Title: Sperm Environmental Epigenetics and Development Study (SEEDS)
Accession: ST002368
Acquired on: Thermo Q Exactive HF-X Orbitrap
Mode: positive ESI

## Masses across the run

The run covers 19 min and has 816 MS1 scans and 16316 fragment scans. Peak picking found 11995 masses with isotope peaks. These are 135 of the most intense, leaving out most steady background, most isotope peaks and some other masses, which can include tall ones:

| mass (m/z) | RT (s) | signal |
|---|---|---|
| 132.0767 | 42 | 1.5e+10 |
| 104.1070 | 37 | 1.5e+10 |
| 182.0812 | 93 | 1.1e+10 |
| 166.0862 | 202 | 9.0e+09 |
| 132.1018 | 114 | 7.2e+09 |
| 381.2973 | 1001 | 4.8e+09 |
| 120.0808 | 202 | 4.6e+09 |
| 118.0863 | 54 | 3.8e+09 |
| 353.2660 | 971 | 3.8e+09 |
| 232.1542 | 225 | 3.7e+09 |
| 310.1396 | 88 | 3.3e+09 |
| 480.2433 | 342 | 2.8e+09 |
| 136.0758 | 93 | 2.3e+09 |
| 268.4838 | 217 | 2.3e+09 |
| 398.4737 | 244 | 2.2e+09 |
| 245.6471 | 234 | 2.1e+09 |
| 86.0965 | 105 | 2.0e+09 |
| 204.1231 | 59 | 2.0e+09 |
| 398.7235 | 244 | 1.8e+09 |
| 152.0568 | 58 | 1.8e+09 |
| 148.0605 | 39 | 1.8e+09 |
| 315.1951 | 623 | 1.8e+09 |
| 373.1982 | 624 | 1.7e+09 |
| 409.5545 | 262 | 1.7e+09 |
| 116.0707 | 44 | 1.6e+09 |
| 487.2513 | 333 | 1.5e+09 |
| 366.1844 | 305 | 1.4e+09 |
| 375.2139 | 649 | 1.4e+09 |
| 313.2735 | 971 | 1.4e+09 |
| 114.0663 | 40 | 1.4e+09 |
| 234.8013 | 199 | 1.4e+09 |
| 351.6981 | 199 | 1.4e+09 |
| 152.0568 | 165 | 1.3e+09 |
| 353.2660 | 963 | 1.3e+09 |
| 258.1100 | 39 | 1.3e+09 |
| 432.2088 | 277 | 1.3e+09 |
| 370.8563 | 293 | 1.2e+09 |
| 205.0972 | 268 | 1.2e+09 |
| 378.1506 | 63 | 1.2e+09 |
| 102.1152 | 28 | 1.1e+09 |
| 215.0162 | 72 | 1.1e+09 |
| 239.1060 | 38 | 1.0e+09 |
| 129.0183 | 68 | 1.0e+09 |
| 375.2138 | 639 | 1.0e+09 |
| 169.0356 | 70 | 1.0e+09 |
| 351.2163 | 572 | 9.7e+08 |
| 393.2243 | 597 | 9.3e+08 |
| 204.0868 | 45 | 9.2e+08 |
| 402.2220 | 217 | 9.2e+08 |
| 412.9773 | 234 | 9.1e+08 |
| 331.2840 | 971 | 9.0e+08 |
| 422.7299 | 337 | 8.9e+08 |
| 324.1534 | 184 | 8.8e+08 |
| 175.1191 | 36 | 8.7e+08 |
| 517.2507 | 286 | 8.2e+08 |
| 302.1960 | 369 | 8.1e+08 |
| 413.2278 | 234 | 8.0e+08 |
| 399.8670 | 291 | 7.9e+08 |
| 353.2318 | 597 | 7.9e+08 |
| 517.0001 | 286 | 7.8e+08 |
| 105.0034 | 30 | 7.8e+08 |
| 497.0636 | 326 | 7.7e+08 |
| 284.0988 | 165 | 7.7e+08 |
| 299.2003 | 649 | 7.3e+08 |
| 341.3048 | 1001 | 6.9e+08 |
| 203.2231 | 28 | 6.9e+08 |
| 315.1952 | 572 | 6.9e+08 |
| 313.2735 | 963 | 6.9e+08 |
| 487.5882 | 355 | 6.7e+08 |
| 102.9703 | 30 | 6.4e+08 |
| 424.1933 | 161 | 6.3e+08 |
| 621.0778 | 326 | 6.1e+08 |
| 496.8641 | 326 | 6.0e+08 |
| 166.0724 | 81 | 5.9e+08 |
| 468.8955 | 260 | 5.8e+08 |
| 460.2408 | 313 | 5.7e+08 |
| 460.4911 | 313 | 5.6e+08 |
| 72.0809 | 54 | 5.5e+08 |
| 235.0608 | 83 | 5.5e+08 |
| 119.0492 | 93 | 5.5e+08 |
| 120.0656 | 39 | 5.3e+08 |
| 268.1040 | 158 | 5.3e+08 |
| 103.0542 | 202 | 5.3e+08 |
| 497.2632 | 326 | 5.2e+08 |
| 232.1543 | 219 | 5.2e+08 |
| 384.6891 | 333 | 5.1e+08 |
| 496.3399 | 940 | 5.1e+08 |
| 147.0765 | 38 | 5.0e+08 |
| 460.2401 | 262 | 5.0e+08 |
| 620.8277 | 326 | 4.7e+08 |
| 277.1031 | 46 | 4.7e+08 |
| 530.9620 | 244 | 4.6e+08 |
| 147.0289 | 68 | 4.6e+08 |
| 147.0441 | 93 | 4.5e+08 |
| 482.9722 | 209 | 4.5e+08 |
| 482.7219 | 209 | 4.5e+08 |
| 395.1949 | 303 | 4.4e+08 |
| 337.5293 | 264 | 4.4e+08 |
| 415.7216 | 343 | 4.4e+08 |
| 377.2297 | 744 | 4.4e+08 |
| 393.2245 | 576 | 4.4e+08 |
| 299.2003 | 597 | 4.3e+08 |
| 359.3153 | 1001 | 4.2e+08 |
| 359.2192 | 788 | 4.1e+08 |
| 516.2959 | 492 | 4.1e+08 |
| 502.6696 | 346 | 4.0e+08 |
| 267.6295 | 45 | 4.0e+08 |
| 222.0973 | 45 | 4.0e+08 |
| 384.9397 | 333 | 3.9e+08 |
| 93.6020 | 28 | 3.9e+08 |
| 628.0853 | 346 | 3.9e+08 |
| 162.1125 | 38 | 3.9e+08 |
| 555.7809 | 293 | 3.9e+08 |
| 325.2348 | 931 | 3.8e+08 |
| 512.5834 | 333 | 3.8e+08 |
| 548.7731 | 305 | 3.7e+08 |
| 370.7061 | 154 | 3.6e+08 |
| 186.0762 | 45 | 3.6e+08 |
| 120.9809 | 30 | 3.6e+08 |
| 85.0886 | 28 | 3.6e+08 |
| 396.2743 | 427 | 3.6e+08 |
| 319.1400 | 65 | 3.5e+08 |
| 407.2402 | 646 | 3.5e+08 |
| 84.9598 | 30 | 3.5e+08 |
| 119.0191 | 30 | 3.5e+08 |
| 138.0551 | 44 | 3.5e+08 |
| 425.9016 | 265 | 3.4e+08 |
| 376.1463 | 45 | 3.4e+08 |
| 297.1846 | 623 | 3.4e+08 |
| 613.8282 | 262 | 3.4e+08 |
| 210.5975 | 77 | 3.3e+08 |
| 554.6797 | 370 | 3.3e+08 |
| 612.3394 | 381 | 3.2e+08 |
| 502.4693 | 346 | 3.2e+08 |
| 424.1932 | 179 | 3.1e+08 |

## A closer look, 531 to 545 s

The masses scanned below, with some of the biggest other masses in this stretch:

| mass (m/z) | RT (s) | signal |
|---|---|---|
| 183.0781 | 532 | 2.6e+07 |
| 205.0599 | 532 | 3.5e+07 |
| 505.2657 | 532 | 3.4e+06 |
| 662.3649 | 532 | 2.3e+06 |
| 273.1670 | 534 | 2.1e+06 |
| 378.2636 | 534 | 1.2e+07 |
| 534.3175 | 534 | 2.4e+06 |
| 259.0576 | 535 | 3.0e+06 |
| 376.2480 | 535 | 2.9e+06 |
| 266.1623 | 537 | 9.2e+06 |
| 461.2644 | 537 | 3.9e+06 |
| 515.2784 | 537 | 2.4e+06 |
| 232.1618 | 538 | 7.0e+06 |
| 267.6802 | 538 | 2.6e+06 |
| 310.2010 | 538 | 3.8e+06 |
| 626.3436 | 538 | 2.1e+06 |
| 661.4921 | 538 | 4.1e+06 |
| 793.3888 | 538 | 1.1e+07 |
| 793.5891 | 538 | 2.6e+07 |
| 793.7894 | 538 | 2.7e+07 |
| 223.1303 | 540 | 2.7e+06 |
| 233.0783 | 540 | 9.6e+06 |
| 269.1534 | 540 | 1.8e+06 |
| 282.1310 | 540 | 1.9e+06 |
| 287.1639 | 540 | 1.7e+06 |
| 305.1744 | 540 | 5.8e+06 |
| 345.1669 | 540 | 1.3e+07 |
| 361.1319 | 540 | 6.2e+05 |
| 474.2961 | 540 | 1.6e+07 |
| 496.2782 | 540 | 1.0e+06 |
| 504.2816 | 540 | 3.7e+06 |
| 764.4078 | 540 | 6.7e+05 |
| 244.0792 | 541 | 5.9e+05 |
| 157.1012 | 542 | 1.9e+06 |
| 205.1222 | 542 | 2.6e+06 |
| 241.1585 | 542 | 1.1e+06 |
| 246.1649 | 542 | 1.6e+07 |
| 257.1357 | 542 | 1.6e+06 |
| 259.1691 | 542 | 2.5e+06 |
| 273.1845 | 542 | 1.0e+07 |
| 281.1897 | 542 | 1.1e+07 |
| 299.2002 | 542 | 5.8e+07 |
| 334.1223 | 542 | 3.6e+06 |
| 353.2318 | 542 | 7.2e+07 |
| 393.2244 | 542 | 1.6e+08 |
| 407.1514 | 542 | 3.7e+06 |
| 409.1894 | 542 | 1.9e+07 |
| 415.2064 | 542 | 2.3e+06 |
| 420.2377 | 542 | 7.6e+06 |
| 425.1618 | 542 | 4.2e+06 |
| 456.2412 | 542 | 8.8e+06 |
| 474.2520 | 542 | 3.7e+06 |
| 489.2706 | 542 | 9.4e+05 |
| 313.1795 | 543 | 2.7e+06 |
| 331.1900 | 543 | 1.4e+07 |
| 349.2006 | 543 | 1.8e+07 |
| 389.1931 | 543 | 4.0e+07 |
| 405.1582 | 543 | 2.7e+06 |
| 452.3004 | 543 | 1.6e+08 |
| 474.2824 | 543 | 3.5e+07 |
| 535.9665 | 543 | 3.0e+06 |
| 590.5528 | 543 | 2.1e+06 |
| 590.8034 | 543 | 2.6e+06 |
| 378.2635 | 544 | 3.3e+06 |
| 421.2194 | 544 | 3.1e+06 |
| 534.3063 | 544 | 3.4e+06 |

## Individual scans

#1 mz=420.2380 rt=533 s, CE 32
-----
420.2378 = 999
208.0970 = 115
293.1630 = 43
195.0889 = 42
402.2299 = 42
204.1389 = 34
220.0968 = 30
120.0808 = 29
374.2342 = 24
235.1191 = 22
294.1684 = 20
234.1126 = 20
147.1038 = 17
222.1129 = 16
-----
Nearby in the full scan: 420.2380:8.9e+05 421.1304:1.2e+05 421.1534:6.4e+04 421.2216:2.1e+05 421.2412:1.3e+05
Assigned product ions: 220.0968 C12H14NO3+, 208.0970 C11H14NO3+, 204.1389 C13H18NO+, 120.0808 C8H10N+. The ion is C23H34NO6+.

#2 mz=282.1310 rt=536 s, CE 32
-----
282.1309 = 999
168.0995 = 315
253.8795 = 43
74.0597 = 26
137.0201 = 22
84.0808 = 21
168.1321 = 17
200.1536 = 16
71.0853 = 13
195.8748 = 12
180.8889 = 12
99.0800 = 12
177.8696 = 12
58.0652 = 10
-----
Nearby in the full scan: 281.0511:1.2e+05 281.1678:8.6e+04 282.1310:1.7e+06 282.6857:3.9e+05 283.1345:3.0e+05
Assigned product ions: 168.0995 C7H15NNaO2+, 137.0201 C5H6NaO3+, 84.0808 C5H10N+, 74.0597 C3H8NO+, 71.0853 C5H11+. C12H21NNaO5+; most likely C12H21NO5 as [M+Na]+. No structure assigned.
Chance of each structure for C12H21NO5 [M+Na]+:
COC(=O)C(CC(C)C)NC(=O)CCCC(=O)O 13%
something else 87%

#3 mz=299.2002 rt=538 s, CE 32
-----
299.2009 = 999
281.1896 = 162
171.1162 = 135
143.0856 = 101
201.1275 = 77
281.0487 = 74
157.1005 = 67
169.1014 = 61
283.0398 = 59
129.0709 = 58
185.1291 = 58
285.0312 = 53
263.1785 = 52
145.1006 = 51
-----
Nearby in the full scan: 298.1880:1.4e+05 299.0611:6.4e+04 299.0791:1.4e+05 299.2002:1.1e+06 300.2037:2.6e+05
Peaks explained: 281.1896 C20H25O+, 171.1162 C13H15+, 143.0856 C11H11+. The ion is C20H27O2+.
Chance of each structure for C20H30O4 [M+H-2H2O]+:
Prostaglandin J2, CCCCCC(O)C=CC1C(=O)C=CC1CC=CCCCC(=O)O 12%
something else 88%

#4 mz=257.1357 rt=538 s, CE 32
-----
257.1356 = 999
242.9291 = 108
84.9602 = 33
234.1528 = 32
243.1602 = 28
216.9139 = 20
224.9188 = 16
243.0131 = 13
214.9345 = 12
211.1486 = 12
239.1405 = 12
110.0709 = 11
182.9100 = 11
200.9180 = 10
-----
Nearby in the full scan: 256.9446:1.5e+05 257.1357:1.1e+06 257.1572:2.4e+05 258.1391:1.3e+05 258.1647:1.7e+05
Likely inorganic or metal-containing ion.

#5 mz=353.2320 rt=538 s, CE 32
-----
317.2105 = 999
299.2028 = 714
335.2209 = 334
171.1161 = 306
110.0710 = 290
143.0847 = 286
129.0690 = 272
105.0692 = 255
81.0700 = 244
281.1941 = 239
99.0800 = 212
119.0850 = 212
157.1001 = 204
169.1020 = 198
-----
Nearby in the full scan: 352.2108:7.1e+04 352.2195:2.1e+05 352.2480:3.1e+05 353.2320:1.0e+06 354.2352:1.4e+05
Assigned product ions: 335.2209 C20H31O4+, 317.2105 C20H29O3+. The ion is C20H33O5+.
Chance of each structure for C20H32O5 [M+H]+:
PGI2, CCCCCC(O)C=CC1C(O)CC2OC(=CCCCC(=O)O)CC21 26%
Prostaglandin E2, CCCCCC(O)C=CC1C(O)CC(=O)C1CC=CCCCC(=O)O 5%
something else 69%

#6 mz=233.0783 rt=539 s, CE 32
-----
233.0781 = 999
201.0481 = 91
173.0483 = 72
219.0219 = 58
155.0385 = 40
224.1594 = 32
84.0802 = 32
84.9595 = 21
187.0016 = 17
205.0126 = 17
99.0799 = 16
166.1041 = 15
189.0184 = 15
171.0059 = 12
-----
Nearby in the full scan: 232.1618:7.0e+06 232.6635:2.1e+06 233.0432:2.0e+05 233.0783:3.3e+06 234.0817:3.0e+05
Not annotated.

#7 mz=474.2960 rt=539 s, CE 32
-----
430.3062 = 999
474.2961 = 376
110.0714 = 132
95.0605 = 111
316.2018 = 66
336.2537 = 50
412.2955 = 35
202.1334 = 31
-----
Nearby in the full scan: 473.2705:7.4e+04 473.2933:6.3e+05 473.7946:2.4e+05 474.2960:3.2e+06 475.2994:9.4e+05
Peaks explained: 430.3062 C25H40N3O3+, 316.2018 C18H26N3O2+, 110.0714 C5H8N3+, 95.0605 C5H7N2+. The ion is C26H40N3O5+.

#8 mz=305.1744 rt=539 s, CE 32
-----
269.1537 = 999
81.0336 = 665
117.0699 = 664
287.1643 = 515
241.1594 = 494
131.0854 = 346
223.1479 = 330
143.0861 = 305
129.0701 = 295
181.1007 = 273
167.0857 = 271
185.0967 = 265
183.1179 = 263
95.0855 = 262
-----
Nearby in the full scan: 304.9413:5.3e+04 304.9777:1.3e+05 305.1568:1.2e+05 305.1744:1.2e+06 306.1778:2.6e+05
Assigned ions: 269.1537 C18H21O2+, 117.0699 C9H9+, 81.0336 C5H5O+. The ion is C18H25O4+.

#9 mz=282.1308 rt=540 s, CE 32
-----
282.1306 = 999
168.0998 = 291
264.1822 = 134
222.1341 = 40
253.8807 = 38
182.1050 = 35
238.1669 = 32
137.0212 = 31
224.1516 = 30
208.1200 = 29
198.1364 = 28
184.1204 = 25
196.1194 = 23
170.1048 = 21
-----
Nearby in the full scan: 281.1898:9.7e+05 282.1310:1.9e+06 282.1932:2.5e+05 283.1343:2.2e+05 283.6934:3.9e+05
C12H21NNaO5+; most likely C12H21NO5 as [M+Na]+. No structure assigned. This scan alone may not settle the call.
Chance of each structure for C12H21NO5 [M+Na]+:
COC(=O)C(CC(C)C)NC(=O)CCCC(=O)O 12%
something else 88%

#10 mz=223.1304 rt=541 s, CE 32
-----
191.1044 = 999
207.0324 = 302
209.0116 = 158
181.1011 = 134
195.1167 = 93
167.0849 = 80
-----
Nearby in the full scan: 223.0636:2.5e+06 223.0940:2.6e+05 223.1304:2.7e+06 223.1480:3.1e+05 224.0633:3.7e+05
Precursor loses CH4O to 191.1044. C11H20NaO3+; most likely C11H20O3 as [M+Na]+. No structure assigned. The spectrum may be mixed.

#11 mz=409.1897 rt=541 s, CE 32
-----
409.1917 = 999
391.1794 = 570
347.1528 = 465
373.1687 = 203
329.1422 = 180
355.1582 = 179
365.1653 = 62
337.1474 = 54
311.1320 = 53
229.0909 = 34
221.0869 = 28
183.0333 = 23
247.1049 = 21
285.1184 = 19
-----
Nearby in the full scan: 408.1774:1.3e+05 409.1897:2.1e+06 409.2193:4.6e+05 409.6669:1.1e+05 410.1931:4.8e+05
Likely metal adduct ion.

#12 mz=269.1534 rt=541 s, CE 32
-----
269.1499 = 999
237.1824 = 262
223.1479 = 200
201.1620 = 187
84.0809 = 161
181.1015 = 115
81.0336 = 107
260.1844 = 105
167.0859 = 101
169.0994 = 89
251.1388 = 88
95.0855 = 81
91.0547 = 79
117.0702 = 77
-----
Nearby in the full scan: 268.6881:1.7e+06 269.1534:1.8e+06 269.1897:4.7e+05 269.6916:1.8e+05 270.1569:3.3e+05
Comes out with scan 8, and the two masses fit one molecule, C18H24O4, as [M+H]+ there and [M+H-2H2O]+ here. Without that clue: Precursor loses CH2O2 to 223.1479. By mass alone: 117.0702 C9H9+, 95.0855 C7H11+, 91.0547 C7H7+, 84.0809 C5H10N+, 81.0336 C5H5O+. The spectrum may be mixed.

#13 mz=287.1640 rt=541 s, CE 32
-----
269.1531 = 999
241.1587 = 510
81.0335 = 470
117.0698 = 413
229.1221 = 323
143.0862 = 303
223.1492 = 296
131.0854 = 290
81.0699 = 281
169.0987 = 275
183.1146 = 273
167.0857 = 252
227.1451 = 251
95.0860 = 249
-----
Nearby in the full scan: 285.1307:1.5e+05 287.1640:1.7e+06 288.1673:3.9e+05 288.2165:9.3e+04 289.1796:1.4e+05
Elutes with scan 8, and together they fit one molecule, C18H24O4, as [M+H]+ there and [M+H-H2O]+ here. The ion is then C18H23O3+.

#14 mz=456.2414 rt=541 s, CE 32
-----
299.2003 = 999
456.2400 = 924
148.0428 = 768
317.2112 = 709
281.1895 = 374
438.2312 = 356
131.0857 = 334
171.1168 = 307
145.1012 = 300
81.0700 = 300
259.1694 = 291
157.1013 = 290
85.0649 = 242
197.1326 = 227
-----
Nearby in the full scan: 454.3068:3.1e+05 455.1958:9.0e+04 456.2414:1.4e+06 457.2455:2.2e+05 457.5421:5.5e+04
The ion is C23H38NO6S+.

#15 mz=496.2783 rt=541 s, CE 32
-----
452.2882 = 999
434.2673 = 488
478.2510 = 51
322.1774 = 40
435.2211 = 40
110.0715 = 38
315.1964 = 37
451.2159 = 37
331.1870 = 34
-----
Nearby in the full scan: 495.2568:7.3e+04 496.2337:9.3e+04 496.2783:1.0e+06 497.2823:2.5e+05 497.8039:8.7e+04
Precursor loses CO2 to 452.2882. Best ion formula, uncertain: C26H39N3NaO5+. This ion alone may not settle the call.

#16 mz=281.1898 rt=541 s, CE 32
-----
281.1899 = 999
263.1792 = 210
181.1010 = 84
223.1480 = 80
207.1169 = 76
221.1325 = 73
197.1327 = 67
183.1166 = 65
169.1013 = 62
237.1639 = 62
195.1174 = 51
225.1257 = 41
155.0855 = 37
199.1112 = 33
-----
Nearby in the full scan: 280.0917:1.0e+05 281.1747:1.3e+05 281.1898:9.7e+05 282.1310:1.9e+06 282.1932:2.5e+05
Fragments: 263.1792 C20H23+, 223.1480 C17H19+, 181.1010 C14H13+. The ion is C20H25O+.

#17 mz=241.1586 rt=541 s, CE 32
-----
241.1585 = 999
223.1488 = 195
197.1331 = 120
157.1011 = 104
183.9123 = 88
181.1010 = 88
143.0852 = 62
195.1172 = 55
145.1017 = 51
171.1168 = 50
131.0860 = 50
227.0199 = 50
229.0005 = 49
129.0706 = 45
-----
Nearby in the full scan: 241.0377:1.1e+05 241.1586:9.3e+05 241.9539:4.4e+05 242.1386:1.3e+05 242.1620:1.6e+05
Appears at about the same time as scan 8, whose fragments include this mass, so it may be a piece formed before the scan. Without that clue: Assigned product ions: 223.1488 C17H19+, 197.1331 C15H17+, 195.1172 C15H15+, 181.1010 C14H13+, 157.1011 C12H13+, 143.0852 C11H11+. The ion is C17H21O+.

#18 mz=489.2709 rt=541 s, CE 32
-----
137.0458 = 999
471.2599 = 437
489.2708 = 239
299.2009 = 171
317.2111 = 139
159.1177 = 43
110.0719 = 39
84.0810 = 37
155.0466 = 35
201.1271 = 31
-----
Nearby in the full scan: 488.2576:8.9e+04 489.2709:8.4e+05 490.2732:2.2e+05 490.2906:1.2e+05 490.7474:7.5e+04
Precursor loses H2O to 471.2599. Fragments: 471.2599 C25H35N4O5+, 317.2111 C20H29O3+, 299.2009 C20H27O2+, 137.0458 C5H5N4O+. Best ion formula, uncertain: C25H37N4O6+.

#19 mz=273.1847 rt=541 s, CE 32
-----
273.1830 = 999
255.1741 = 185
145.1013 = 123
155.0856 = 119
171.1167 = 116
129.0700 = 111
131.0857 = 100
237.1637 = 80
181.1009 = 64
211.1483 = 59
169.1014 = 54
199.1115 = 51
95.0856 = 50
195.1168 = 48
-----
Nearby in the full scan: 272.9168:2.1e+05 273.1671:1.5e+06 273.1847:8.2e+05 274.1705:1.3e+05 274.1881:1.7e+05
Precursor loses H2O to 255.1741, 2 H2O to 237.1637. Ranked ion formulas (unconfirmed): C18H25O2+, score 0.97. If C18H25O2+: fragment formulas: 255.1741 C18H23O+, 171.1167 C13H15+, 155.0856 C12H11+, 145.1013 C11H13+. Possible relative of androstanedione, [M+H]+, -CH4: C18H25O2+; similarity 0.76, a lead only. The spectrum may be mixed.

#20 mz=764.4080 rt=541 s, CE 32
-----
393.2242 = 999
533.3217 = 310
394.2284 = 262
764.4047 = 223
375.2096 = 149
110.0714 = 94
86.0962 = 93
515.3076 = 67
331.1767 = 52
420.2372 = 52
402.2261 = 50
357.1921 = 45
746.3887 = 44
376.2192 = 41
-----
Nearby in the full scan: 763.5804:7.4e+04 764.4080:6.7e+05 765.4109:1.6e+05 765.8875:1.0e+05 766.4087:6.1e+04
By mass alone: 110.0714 C5H8N3+, 86.0962 C5H12N+.

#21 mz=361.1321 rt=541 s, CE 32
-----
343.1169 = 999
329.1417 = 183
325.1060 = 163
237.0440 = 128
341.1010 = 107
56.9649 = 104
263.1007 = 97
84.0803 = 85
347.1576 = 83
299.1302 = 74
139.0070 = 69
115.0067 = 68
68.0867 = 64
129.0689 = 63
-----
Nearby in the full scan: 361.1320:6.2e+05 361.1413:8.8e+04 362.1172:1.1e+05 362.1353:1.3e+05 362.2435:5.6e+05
Likely metal adduct ion.

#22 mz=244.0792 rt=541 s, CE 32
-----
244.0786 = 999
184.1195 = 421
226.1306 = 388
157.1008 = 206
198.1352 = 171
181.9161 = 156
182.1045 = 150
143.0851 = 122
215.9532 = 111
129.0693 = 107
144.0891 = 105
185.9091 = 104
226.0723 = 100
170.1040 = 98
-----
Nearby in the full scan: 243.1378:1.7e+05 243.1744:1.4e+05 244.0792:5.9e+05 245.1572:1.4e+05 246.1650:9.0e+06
By mass alone: 157.1008 C12H13+, 143.0851 C11H11+.

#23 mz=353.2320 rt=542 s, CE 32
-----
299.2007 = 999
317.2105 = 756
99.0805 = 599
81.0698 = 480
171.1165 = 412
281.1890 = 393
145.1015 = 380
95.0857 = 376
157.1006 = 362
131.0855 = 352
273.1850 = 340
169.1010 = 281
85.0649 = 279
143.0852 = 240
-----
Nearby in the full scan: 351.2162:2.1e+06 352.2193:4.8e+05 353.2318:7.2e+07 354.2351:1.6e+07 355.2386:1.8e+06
Fragments: 317.2105 C20H29O3+, 299.2007 C20H27O2+, 171.1165 C13H15+, 145.1015 C11H13+, 99.0805 C6H11O+, 81.0698 C6H9+. The ion is C20H33O5+.

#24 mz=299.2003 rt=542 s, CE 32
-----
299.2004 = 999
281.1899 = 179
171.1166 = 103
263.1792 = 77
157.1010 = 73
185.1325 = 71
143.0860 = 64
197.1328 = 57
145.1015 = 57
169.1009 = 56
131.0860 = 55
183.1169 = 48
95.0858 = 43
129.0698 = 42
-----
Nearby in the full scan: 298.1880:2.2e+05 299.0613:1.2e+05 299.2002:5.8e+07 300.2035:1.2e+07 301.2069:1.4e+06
Peaks explained: 281.1899 C20H25O+, 171.1166 C13H15+. The ion is C20H27O2+.

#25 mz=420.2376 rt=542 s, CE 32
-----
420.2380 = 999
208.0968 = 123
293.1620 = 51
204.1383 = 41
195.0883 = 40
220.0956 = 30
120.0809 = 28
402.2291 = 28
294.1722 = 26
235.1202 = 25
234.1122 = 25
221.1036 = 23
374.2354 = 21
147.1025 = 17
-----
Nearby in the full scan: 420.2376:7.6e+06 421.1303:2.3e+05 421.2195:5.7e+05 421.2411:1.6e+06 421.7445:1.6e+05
C23H34NO6+; most likely C23H33NO6 as [M+H]+. No structure assigned.

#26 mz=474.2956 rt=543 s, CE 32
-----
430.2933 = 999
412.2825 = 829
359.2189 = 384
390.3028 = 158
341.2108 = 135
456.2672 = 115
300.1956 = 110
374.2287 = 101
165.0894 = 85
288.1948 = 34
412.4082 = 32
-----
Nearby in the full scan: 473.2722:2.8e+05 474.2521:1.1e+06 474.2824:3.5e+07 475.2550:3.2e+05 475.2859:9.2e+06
Best ion formula, uncertain: C26H40N3O5+. This scan alone may not settle the call. The spectrum may be mixed.

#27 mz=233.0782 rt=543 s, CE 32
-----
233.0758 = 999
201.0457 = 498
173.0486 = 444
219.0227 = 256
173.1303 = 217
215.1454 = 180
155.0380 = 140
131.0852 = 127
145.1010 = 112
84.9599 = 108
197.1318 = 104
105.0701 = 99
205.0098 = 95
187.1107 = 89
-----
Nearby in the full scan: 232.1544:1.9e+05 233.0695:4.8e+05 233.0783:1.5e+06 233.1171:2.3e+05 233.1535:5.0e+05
By mass alone: 131.0852 C10H11+, 105.0701 C8H9+.

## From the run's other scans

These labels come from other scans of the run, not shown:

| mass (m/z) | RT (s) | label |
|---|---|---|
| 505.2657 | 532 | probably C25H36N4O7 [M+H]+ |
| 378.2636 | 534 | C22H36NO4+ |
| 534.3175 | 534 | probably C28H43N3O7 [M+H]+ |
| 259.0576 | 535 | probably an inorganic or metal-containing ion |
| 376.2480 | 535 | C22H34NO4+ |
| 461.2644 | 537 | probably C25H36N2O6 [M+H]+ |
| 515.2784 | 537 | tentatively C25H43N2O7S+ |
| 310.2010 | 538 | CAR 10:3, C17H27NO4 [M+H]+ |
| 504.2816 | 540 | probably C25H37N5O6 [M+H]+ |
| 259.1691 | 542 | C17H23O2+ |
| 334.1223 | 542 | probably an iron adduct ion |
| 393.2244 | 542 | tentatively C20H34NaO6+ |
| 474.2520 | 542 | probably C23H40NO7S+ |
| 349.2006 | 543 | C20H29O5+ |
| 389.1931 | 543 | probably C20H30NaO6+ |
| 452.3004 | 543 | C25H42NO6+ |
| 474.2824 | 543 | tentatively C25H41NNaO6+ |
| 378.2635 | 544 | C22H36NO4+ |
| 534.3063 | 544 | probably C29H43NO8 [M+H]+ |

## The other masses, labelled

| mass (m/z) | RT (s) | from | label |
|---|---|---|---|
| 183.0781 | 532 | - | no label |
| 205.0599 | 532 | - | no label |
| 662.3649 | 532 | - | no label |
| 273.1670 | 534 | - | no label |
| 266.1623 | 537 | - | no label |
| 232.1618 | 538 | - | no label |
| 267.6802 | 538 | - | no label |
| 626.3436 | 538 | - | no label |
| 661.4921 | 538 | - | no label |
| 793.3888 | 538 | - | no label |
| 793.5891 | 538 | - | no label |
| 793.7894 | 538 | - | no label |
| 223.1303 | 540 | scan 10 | probably C11H20O3 [M+Na]+ (the spectrum may be mixed) |
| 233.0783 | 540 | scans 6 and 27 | no label |
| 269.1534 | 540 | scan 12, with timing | probably [M+H-2H2O]+ of the molecule that gives 305.1744 (C18H24O4) |
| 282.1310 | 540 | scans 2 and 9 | probably C12H21NO5 [M+Na]+ |
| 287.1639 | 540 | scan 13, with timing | probably [M+H-H2O]+ of the molecule that gives 305.1744 (C18H24O4) |
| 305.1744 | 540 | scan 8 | C18H25O4+, which with 287.1639, 269.1534 and 241.1585 fits [M+H]+ of C18H24O4 |
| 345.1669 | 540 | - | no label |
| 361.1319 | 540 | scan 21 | probably a metal adduct ion |
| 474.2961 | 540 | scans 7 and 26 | C26H40N3O5+ |
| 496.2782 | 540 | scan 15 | tentatively C26H39N3NaO5+ |
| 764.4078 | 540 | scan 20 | no label |
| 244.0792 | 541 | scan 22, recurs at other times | no label (perhaps background, or a peak's tail) |
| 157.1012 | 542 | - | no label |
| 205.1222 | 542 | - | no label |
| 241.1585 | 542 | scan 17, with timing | C17H21O+, probably an in-source fragment of the molecule that gives 305.1744 (C18H24O4) |
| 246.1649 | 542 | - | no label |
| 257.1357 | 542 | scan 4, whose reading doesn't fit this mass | no label |
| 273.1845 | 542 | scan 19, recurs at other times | no label (perhaps background, or a peak's tail) |
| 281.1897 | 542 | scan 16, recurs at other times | C20H25O+ (perhaps background, or a peak's tail) |
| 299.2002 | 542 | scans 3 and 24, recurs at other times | C20H27O2+ (perhaps background, or a peak's tail) |
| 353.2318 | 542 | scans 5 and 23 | C20H33O5+ |
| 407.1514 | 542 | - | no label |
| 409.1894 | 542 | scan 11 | probably a metal adduct ion |
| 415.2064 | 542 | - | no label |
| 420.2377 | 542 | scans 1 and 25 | probably C23H33NO6 [M+H]+ |
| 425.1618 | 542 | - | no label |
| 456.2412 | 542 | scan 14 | C23H38NO6S+ |
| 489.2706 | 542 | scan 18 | tentatively C25H37N4O6+ |
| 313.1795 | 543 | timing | probably [M+H-2H2O]+ of the molecule that gives 349.2006 (C20H28O5) |
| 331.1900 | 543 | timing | probably [M+H-H2O]+ of the molecule that gives 349.2006 (C20H28O5) |
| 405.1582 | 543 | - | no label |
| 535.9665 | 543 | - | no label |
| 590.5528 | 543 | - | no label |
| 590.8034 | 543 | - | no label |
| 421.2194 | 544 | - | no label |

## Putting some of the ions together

- At 540 s, 4 masses probably come from one molecule, C18H24O4: 305.1744 [M+H]+, 287.1639 [M+H-H2O]+, 269.1534 [M+H-2H2O]+ and 241.1585 fragment.
- At 543 s, 3 masses probably come from one molecule, C20H28O5: 349.2006 [M+H]+, 331.1900 [M+H-H2O]+ and 313.1795 [M+H-2H2O]+.